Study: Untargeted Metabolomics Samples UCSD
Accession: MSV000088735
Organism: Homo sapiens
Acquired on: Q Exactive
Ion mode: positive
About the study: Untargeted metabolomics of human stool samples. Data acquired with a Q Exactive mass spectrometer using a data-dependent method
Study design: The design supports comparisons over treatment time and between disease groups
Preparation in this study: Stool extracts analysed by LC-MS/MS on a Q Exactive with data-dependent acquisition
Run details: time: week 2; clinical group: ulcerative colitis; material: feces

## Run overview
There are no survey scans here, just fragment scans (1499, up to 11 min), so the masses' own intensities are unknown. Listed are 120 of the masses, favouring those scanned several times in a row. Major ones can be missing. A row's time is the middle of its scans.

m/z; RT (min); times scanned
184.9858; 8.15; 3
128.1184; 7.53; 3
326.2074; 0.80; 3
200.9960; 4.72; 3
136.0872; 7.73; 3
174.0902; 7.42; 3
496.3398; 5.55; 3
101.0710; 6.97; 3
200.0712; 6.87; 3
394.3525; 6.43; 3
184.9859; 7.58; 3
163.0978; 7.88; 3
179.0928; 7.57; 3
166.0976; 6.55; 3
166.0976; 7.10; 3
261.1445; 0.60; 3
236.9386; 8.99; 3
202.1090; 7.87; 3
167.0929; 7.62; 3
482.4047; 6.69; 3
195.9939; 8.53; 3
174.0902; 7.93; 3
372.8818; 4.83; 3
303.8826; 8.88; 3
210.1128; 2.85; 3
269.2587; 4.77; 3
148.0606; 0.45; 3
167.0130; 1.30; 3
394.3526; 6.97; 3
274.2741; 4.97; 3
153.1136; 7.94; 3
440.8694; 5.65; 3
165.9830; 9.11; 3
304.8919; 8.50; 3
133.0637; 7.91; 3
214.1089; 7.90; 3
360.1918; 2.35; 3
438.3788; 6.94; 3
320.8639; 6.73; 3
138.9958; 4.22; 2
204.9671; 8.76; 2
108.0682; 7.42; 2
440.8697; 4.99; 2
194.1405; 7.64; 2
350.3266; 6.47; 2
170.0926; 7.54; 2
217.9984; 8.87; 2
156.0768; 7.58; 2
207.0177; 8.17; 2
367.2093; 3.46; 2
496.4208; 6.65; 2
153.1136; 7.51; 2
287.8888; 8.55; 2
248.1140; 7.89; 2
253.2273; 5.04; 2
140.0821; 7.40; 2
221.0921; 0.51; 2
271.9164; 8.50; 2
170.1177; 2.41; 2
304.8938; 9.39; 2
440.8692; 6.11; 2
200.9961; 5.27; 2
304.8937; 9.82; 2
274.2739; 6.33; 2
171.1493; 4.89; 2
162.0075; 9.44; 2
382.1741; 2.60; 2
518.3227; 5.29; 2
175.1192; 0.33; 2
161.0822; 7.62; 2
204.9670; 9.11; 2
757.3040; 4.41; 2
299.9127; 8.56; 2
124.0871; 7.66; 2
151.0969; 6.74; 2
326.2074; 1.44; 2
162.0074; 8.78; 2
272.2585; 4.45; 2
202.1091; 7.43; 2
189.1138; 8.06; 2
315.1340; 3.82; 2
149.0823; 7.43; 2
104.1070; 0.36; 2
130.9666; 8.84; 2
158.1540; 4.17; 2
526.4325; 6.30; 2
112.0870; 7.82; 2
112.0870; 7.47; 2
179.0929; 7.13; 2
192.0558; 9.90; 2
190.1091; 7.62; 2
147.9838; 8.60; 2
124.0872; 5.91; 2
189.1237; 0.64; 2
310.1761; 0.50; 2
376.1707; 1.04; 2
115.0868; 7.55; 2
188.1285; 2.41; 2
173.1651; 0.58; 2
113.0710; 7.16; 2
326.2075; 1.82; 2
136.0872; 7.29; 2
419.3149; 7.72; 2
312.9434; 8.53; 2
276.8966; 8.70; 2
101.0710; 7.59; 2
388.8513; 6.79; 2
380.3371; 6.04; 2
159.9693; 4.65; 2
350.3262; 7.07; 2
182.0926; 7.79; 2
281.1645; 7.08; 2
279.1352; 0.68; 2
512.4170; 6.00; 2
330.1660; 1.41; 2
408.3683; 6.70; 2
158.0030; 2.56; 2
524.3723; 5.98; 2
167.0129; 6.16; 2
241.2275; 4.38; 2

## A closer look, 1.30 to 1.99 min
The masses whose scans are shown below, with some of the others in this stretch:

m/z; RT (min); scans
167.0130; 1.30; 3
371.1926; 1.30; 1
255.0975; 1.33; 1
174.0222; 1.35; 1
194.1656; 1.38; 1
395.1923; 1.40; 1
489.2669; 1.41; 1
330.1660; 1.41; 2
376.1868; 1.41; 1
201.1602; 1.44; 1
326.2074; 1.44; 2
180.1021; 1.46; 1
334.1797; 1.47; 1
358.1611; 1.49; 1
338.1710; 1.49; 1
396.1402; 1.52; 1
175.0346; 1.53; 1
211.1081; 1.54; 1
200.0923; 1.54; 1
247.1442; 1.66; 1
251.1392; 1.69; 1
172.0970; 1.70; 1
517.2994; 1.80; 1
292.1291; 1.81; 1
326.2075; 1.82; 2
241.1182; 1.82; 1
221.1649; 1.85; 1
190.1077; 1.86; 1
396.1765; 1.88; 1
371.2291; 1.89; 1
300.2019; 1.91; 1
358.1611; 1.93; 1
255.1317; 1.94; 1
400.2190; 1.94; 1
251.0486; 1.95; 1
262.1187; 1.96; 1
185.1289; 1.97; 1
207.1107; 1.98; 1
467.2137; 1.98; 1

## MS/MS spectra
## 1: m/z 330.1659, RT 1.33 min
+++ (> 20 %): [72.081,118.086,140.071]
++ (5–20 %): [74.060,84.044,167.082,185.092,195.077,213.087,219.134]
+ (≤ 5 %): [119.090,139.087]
Ion formula C14H24N3O6+; adduct and structure open.
Peaks: 72.081 = C4H10N+ | 74.060 = C3H8NO+ | 84.044 = C4H6NO+ | 118.086 = C5H12NO2+ | 139.087 = C7H11N2O+ | 140.071 = C7H10NO2+ | 167.082 = C8H11N2O2+ | 185.092 = C8H13N2O3+ | 195.077 = C9H11N2O3+ | 213.087 = C9H13N2O4+ | 219.134 = C9H19N2O4+

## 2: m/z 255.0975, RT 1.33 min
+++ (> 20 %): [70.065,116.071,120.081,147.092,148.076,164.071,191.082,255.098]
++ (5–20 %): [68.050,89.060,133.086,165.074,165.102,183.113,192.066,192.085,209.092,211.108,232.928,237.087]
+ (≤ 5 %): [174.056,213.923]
Ion formula C11H15N2O5+; adduct and structure open. Class: Carboxylic acids and derivatives.
Peaks: 68.050 = C4H6N+ | 70.065 = C4H8N+ | 89.060 = C4H9O2+ | 116.071 = C5H10NO2+ | 120.081 = C8H10N+ | 147.092 = C9H11N2+ | 148.076 = C9H10NO+ | 164.071 = C9H10NO2+ (loss of C2H5NO3) | 165.102 = C9H13N2O+ (loss of C2H2O4) | 174.056 = C10H8NO2+ | 183.113 = C9H15N2O2+ (loss of C2O3) | 191.082 = C10H11N2O2+ (loss of CH2O2 + H2O) | 192.066 = C10H10NO3+ (loss of CH5NO2) | 209.092 = C10H13N2O3+ (loss of CH2O2) | 211.108 = C10H15N2O3+ (loss of CO2) | 237.087 = C11H13N2O4+ (loss of H2O) | 255.098 = C11H15N2O5+ (precursor)

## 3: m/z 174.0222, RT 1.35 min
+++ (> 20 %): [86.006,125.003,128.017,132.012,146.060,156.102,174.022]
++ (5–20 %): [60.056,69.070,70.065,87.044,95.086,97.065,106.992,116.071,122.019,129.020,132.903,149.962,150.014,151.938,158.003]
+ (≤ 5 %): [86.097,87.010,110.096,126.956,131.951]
Ion formula C6H8NO3S+; adduct and structure open.
Structure candidates for C6H7NO3S [M+H]+, most likely first: CC(=O)C1=NC(C(=O)O)CS1 (in silico): 0.16 | 7-oxo-4-thia-1-azabicyclo[3.2.0]heptane-2-carboxylic acid, O=C(O)C1CSC2CC(=O)N21: 0.11 | 7-oxo-4-thia-1-azabicyclo[3.2.0]heptane-3-carboxylic acid, O=C(O)C1CN2C(=O)CC2S1: 0.04 | not listed: 0.69
Peaks: 70.065 = C4H8N+ | 86.006 = C3H4NS+ (loss of C3H4O3) | 87.044 = C4H7O2+ (loss of C2HNOS) | 128.017 = C5H6NOS+ (loss of CH2O2) | 132.012 = C4H6NO2S+ (loss of C2H2O) | 174.022 = C6H8NO3S+ (precursor)

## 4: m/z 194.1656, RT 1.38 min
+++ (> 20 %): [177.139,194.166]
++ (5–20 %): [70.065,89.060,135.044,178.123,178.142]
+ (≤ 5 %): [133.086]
Best ion formula, uncertain: C11H20N3+. This spectrum alone may not be enough to confirm it.
Peaks: 70.065 = C4H8N+ | 177.139 = C11H17N2+ (loss of NH3) | 194.166 = C11H20N3+ (precursor)

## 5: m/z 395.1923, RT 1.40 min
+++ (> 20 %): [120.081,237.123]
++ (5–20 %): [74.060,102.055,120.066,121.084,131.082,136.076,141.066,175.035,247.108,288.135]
Ion C18H27N4O6+, likely [M+H]+ of C18H26N4O6; structure open. Class: Polypeptides.
Structure candidates for C18H26N4O6 [M+H]+, most likely first: CC(NC(=O)C(Cc1ccccc1)NC(=O)C(NC(=O)CN)C(C)O)C(=O)O (in silico): 0.20 | not listed: 0.80
Peaks: 74.060 = C3H8NO+ | 102.055 = C4H8NO2+ | 120.066 = C4H10NO3+ | 120.081 = C8H10N+ | 131.082 = C5H11N2O2+ | 136.076 = C8H10NO+ | 141.066 = C6H9N2O2+ | 175.035 = C5H7N2O5+ | 237.123 = C12H17N2O3+ | 247.108 = C13H15N2O3+ | 288.135 = C15H18N3O3+

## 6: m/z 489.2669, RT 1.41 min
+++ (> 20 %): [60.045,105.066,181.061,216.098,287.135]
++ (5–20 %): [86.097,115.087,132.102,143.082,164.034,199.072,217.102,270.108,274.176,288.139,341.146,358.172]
Small ions: 143.082 C6H11N2O2+, 132.102 C6H14NO2+, 115.087 C5H11N2O+, 105.066 C3H9N2O2+, 86.097 C5H12N+, 60.045 C2H6NO+.

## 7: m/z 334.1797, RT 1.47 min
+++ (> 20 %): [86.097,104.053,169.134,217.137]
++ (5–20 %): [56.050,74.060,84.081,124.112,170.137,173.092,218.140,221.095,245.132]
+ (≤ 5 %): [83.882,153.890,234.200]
Ion C14H28N3O4S+, likely [M+H]+ of C14H27N3O4S; structure open.
Structure candidates for C14H27N3O4S [M+H]+, most likely first: Leu-Met-Ala, CSCCC(NC(=O)C(N)CC(C)C)C(=O)NC(C)C(=O)O: 0.10 | not listed: 0.90
Peaks: 56.050 = C3H6N+ | 74.060 = C3H8NO+ | 84.081 = C5H10N+ | 86.097 = C5H12N+ | 104.053 = C4H10NS+ | 124.112 = C8H14N+ | 169.134 = C9H17N2O+ | 173.092 = C7H13N2O3+ | 217.137 = C10H21N2OS+ | 221.095 = C8H17N2O3S+ | 234.200 = C11H28N3S+ (loss of C3O4) | 245.132 = C11H21N2O2S+ (loss of C3H7NO2)

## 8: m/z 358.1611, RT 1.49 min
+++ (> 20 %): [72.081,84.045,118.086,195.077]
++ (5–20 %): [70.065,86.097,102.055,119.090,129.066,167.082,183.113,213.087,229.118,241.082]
Ion formula C15H24N3O7+; adduct and structure open.
Peaks: 70.065 = C4H8N+ | 72.081 = C4H10N+ | 84.045 = C4H6NO+ | 86.097 = C5H12N+ | 102.055 = C4H8NO2+ | 118.086 = C5H12NO2+ | 129.066 = C5H9N2O2+ | 167.082 = C8H11N2O2+ | 183.113 = C9H15N2O2+ | 195.077 = C9H11N2O3+ | 213.087 = C9H13N2O4+ | 229.118 = C10H17N2O4+ | 241.082 = C10H13N2O5+

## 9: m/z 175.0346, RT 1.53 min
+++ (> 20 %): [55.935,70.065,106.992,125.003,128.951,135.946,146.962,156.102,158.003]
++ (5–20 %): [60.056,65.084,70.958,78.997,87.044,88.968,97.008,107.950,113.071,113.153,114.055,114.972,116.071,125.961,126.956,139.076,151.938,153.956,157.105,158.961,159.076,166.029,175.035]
Unknown.

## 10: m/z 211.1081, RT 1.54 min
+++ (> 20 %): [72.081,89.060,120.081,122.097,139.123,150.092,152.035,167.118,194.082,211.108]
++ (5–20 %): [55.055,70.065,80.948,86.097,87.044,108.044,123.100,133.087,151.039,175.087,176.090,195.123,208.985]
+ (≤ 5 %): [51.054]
Ion C10H15N2O3+, likely [M+H]+ of C10H14N2O3; structure open.
Structure candidates for C10H14N2O3 [M+H]+, most likely first: NCCCCn1c(C=O)ccc1C(=O)O (in silico): 0.12 | not listed: 0.88
Peaks: 55.055 = C4H7+ | 70.065 = C4H8N+ | 72.081 = C4H10N+ | 86.097 = C5H12N+ | 87.044 = C4H7O2+ | 89.060 = C4H9O2+ | 108.044 = C6H6NO+ | 120.081 = C8H10N+ (loss of C2H5NO3) | 122.097 = C8H12N+ (loss of C2H3NO3) | 133.087 = C6H13O3+ (loss of C4H2N2) | 139.123 = C8H15N2+ (loss of C2O3) | 150.092 = C9H12NO+ (loss of CH3NO2) | 151.039 = C8H7O3+ (loss of C2H8N2) | 152.035 = C7H6NO3+ (loss of C3H9N) | 167.118 = C9H15N2O+ (loss of CO2) | 175.087 = C10H11N2O+ (loss of 2 H2O) | 194.082 = C10H12NO3+ (loss of NH3) | 211.108 = C10H15N2O3+ (precursor)

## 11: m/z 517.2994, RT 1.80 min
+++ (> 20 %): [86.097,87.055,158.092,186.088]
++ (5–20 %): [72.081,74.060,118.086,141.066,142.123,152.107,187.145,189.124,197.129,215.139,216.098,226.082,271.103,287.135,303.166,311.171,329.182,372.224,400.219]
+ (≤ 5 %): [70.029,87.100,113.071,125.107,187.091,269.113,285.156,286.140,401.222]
Ion C22H41N6O8+, likely [M+H]+ of C22H40N6O8; structure open. Class: Carboxylic acids and derivatives.
Structure candidates for C22H40N6O8 [M+H]+, most likely first: CC(C)CC(N)C(=O)NC(C(=O)NC(CC(N)=O)C(=O)NC(C)C(=O)NC(C(=O)O)C(C)C)C(C)O (in silico): 0.10 | not listed: 0.90
Peaks: 70.029 = C3H4NO+ | 72.081 = C4H10N+ | 74.060 = C3H8NO+ | 86.097 = C5H12N+ | 87.055 = C3H7N2O+ | 113.071 = C5H9N2O+ | 118.086 = C5H12NO2+ | 125.107 = C7H13N2+ | 141.066 = C6H9N2O2+ | 142.123 = C8H16NO+ | 152.107 = C9H14NO+ | 158.092 = C6H12N3O2+ | 186.088 = C7H12N3O3+ | 187.145 = C9H19N2O2+ | 189.124 = C8H17N2O3+ | 197.129 = C10H17N2O2+ | 215.139 = C10H19N2O3+ | 216.098 = C8H14N3O4+ | 226.082 = C9H12N3O4+ | 269.113 = C12H17N2O5+ | 271.103 = C10H15N4O5+ | 286.140 = C12H20N3O5+ | 287.135 = C11H19N4O5+ | 303.166 = C12H23N4O5+ | 329.182 = C14H25N4O5+ | 372.224 = C16H30N5O5+ | 400.219 = C17H30N5O6+

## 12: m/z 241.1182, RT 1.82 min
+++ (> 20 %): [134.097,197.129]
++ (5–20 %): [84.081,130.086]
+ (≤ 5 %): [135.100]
Ion C11H17N2O4+, likely [M+H]+ of C11H16N2O4; structure open. Class: Carboxylic acids and derivatives.
Structure candidates for C11H16N2O4 [M+H]+, most likely first: NC(CCCCn1cccc1C(=O)O)C(=O)O (in silico): 0.12 | not listed: 0.88
Peaks: 84.081 = C5H10N+ | 130.086 = C6H12NO2+ | 134.097 = C9H12N+ | 197.129 = C10H17N2O2+ (loss of CO2)

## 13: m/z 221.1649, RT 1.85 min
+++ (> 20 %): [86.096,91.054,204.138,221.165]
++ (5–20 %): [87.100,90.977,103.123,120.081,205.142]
Ion C13H21N2O+, likely [M+H]+ of C13H20N2O; structure open. Class: Benzene and substituted derivatives.
Structure candidates for C13H20N2O [M+H]+, most likely first: N-(5-aminopentyl)-2-phenylacetamide, NCCCCCNC(=O)Cc1ccccc1 (in silico): 0.23 | not listed: 0.77
Peaks: 86.096 = C5H12N+ | 91.054 = C7H7+ | 103.123 = C5H15N2+ | 120.081 = C8H10N+ | 204.138 = C13H18NO+ (loss of NH3) | 221.165 = C13H21N2O+ (precursor)

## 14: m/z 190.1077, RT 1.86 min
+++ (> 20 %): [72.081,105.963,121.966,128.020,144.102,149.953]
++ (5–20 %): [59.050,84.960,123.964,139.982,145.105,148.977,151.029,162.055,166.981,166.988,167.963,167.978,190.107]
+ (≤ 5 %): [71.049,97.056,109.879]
Ion formula C8H16NO4+; adduct and structure open. Class: Carboxylic acids and derivatives.
Peaks: 59.050 = C3H7O+ | 71.049 = C4H7O+ | 72.081 = C4H10N+ | 144.102 = C7H14NO2+ (loss of CH2O2) | 190.107 = C8H16NO4+ (precursor)

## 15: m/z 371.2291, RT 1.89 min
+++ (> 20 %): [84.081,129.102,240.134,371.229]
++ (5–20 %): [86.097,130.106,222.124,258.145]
Ion formula C17H31N4O5+; adduct and structure open.
Structure candidates, most likely first: Glu-Lys-Leu, CC(C)CC(NC(=O)C(CCCCN)NC(=O)C(N)CCC(=O)O)C(=O)O as [M+H-H2O]+: 0.06 | CC(C)CC(NC(=O)C(CCCCN)NC(=O)C1CCC(=O)N1)C(=O)O as [M+H]+ (in silico): 0.04 | Glu-Lys-Ile, CCC(C)C(NC(=O)C(CCCCN)NC(=O)C(N)CCC(=O)O)C(=O)O as [M+H-H2O]+: 0.04 | not listed: 0.86
Peaks: 84.081 = C5H10N+ | 86.097 = C5H12N+ | 129.102 = C6H13N2O+ | 222.124 = C11H16N3O2+ | 240.134 = C11H18N3O3+ | 258.145 = C11H20N3O4+ | 371.229 = C17H31N4O5+ (precursor)

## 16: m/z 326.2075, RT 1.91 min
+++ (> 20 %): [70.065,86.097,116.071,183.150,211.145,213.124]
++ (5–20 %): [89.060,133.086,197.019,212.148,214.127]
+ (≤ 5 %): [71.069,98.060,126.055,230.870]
Tentatively Ile-Pro-Pro, CCC(C)C(N)C(=O)N1CCCC1C(=O)N1CCCC1C(=O)O or a related isomer (C16H27N3O4, [M+H]+). Class: Polypeptides.
Peaks: 70.065 = C4H8N+ | 86.097 = C5H12N+ | 98.060 = C5H8NO+ | 116.071 = C5H10NO2+ | 126.055 = C6H8NO2+ | 183.150 = C10H19N2O+ | 211.145 = C11H19N2O2+ | 213.124 = C10H17N2O3+

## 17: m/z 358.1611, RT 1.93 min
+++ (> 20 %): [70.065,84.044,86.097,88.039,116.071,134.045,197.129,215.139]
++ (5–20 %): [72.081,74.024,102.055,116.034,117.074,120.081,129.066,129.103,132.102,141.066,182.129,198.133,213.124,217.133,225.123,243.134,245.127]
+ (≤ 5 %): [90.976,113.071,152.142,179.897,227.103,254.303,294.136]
Ion C15H24N3O7+, likely [M+H]+ of C15H23N3O7; structure open.
Peaks: 70.065 = C4H8N+ | 72.081 = C4H10N+ | 74.024 = C2H4NO2+ | 84.044 = C4H6NO+ | 86.097 = C5H12N+ | 88.039 = C3H6NO2+ | 102.055 = C4H8NO2+ | 113.071 = C5H9N2O+ | 116.034 = C4H6NO3+ | 116.071 = C5H10NO2+ | 120.081 = C8H10N+ | 129.066 = C5H9N2O2+ | 129.103 = C6H13N2O+ | 132.102 = C6H14NO2+ | 134.045 = C4H8NO4+ | 141.066 = C6H9N2O2+ | 182.129 = C9H16N3O+ | 197.129 = C10H17N2O2+ | 213.124 = C10H17N2O3+ | 215.139 = C10H19N2O3+ | 217.133 = C13H17N2O+ | 225.123 = C11H17N2O3+ | 227.103 = C10H15N2O4+ | 243.134 = C11H19N2O4+

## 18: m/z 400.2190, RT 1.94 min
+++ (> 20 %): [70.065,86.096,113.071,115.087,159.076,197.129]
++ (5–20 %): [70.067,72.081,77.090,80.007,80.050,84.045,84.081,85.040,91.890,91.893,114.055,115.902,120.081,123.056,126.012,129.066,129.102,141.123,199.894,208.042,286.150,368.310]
Ion C17H30N5O6+, likely [M+H]+ of C17H29N5O6; structure open.
Structure candidates for C17H29N5O6 [M+H]+, most likely first: CCC(C)C(NC(=O)C1CCC(=O)N1)C(=O)NC(CCCNC(N)=O)C(=O)O (in silico): 0.14 | CC(C)CC(NC(=O)C1CCC(=O)N1)C(=O)NC(CCCNC(N)=O)C(=O)O (in silico): 0.09 | not listed: 0.77
Peaks: 70.065 = C4H8N+ | 72.081 = C4H10N+ | 80.050 = C5H6N+ | 84.045 = C4H6NO+ | 84.081 = C5H10N+ | 85.040 = C3H5N2O+ | 86.096 = C5H12N+ | 113.071 = C5H9N2O+ | 114.055 = C5H8NO2+ | 115.087 = C5H11N2O+ | 120.081 = C8H10N+ | 123.056 = C6H7N2O+ | 129.066 = C5H9N2O2+ | 129.102 = C6H13N2O+ | 159.076 = C6H11N2O3+ | 197.129 = C10H17N2O2+ | 286.150 = C11H20N5O4+

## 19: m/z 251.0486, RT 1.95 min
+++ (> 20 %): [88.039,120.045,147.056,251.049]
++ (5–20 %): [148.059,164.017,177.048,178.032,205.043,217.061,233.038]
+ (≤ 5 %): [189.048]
Ion C11H11N2O3S+, likely [M+H]+ of C11H10N2O3S; structure open.
Structure candidates for C11H10N2O3S [M+H]+, most likely first: O=C(O)C1CSC2(N1)C(=O)Nc1ccccc12: 0.26 | O=C(O)C1CSC2Nc3ccccc3C(=O)N21 (in silico): 0.09 | not listed: 0.65
Peaks: 88.039 = C3H6NO2+ | 120.045 = C7H6NO+ | 147.056 = C8H7N2O+ | 164.017 = C8H6NOS+ (loss of C3H5NO2) | 177.048 = C9H9N2S+ (loss of C2H2O3) | 178.032 = C9H8NOS+ (loss of C2H3NO2) | 189.048 = C10H9N2S+ (loss of CH2O3) | 205.043 = C10H9N2OS+ (loss of CH2O2) | 217.061 = C11H9N2O3+ (loss of H2S) | 233.038 = C11H9N2O2S+ (loss of H2O) | 251.049 = C11H11N2O3S+ (precursor)

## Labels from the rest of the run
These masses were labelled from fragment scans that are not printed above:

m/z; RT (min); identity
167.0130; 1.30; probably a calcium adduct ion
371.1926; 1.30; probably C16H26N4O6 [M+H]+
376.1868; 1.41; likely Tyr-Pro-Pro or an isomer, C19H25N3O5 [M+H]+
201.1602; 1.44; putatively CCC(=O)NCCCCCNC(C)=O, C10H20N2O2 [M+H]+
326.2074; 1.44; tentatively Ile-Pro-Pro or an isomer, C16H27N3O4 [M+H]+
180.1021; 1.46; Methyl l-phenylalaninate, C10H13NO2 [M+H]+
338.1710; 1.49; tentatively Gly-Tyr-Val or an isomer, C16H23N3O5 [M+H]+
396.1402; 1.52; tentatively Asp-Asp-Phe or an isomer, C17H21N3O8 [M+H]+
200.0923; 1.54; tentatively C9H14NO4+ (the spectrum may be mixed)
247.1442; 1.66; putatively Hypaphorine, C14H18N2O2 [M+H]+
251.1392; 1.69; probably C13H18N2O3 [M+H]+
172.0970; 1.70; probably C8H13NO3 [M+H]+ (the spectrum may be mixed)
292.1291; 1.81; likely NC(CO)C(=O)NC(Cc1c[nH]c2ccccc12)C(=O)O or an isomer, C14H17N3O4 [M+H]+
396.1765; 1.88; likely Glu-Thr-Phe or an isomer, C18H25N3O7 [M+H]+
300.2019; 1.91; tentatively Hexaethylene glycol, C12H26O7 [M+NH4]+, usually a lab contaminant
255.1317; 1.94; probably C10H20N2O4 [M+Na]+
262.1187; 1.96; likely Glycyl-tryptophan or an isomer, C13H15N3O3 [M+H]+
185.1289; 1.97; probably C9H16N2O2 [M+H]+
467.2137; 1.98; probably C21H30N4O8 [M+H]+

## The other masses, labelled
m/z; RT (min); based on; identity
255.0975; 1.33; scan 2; C11H15N2O5+
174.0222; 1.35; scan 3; C6H8NO3S+
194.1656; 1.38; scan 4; tentatively C11H20N3+
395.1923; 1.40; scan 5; probably C18H26N4O6 [M+H]+
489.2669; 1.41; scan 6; unlabelled
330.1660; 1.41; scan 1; C14H24N3O6+
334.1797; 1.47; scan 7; probably C14H27N3O4S [M+H]+
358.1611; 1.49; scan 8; C15H24N3O7+
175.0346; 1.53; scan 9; unlabelled
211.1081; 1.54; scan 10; probably C10H14N2O3 [M+H]+
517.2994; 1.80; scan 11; probably C22H40N6O8 [M+H]+
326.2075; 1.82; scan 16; tentatively Ile-Pro-Pro or an isomer, C16H27N3O4 [M+H]+
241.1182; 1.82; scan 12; probably C11H16N2O4 [M+H]+
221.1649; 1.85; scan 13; probably C13H20N2O [M+H]+
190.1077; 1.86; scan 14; C8H16NO4+
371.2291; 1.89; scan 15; C17H31N4O5+
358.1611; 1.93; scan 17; probably C15H23N3O7 [M+H]+
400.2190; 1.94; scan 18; probably C17H29N5O6 [M+H]+
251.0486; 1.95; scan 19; probably C11H10N2O3S [M+H]+
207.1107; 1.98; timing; probably [M+Na]+ of the molecule that gives 185.1289 (C9H16N2O2)

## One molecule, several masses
- At 1.97 min, 2 masses probably come from one molecule, C9H16N2O2: 185.1289 [M+H]+ and 207.1107 [M+Na]+.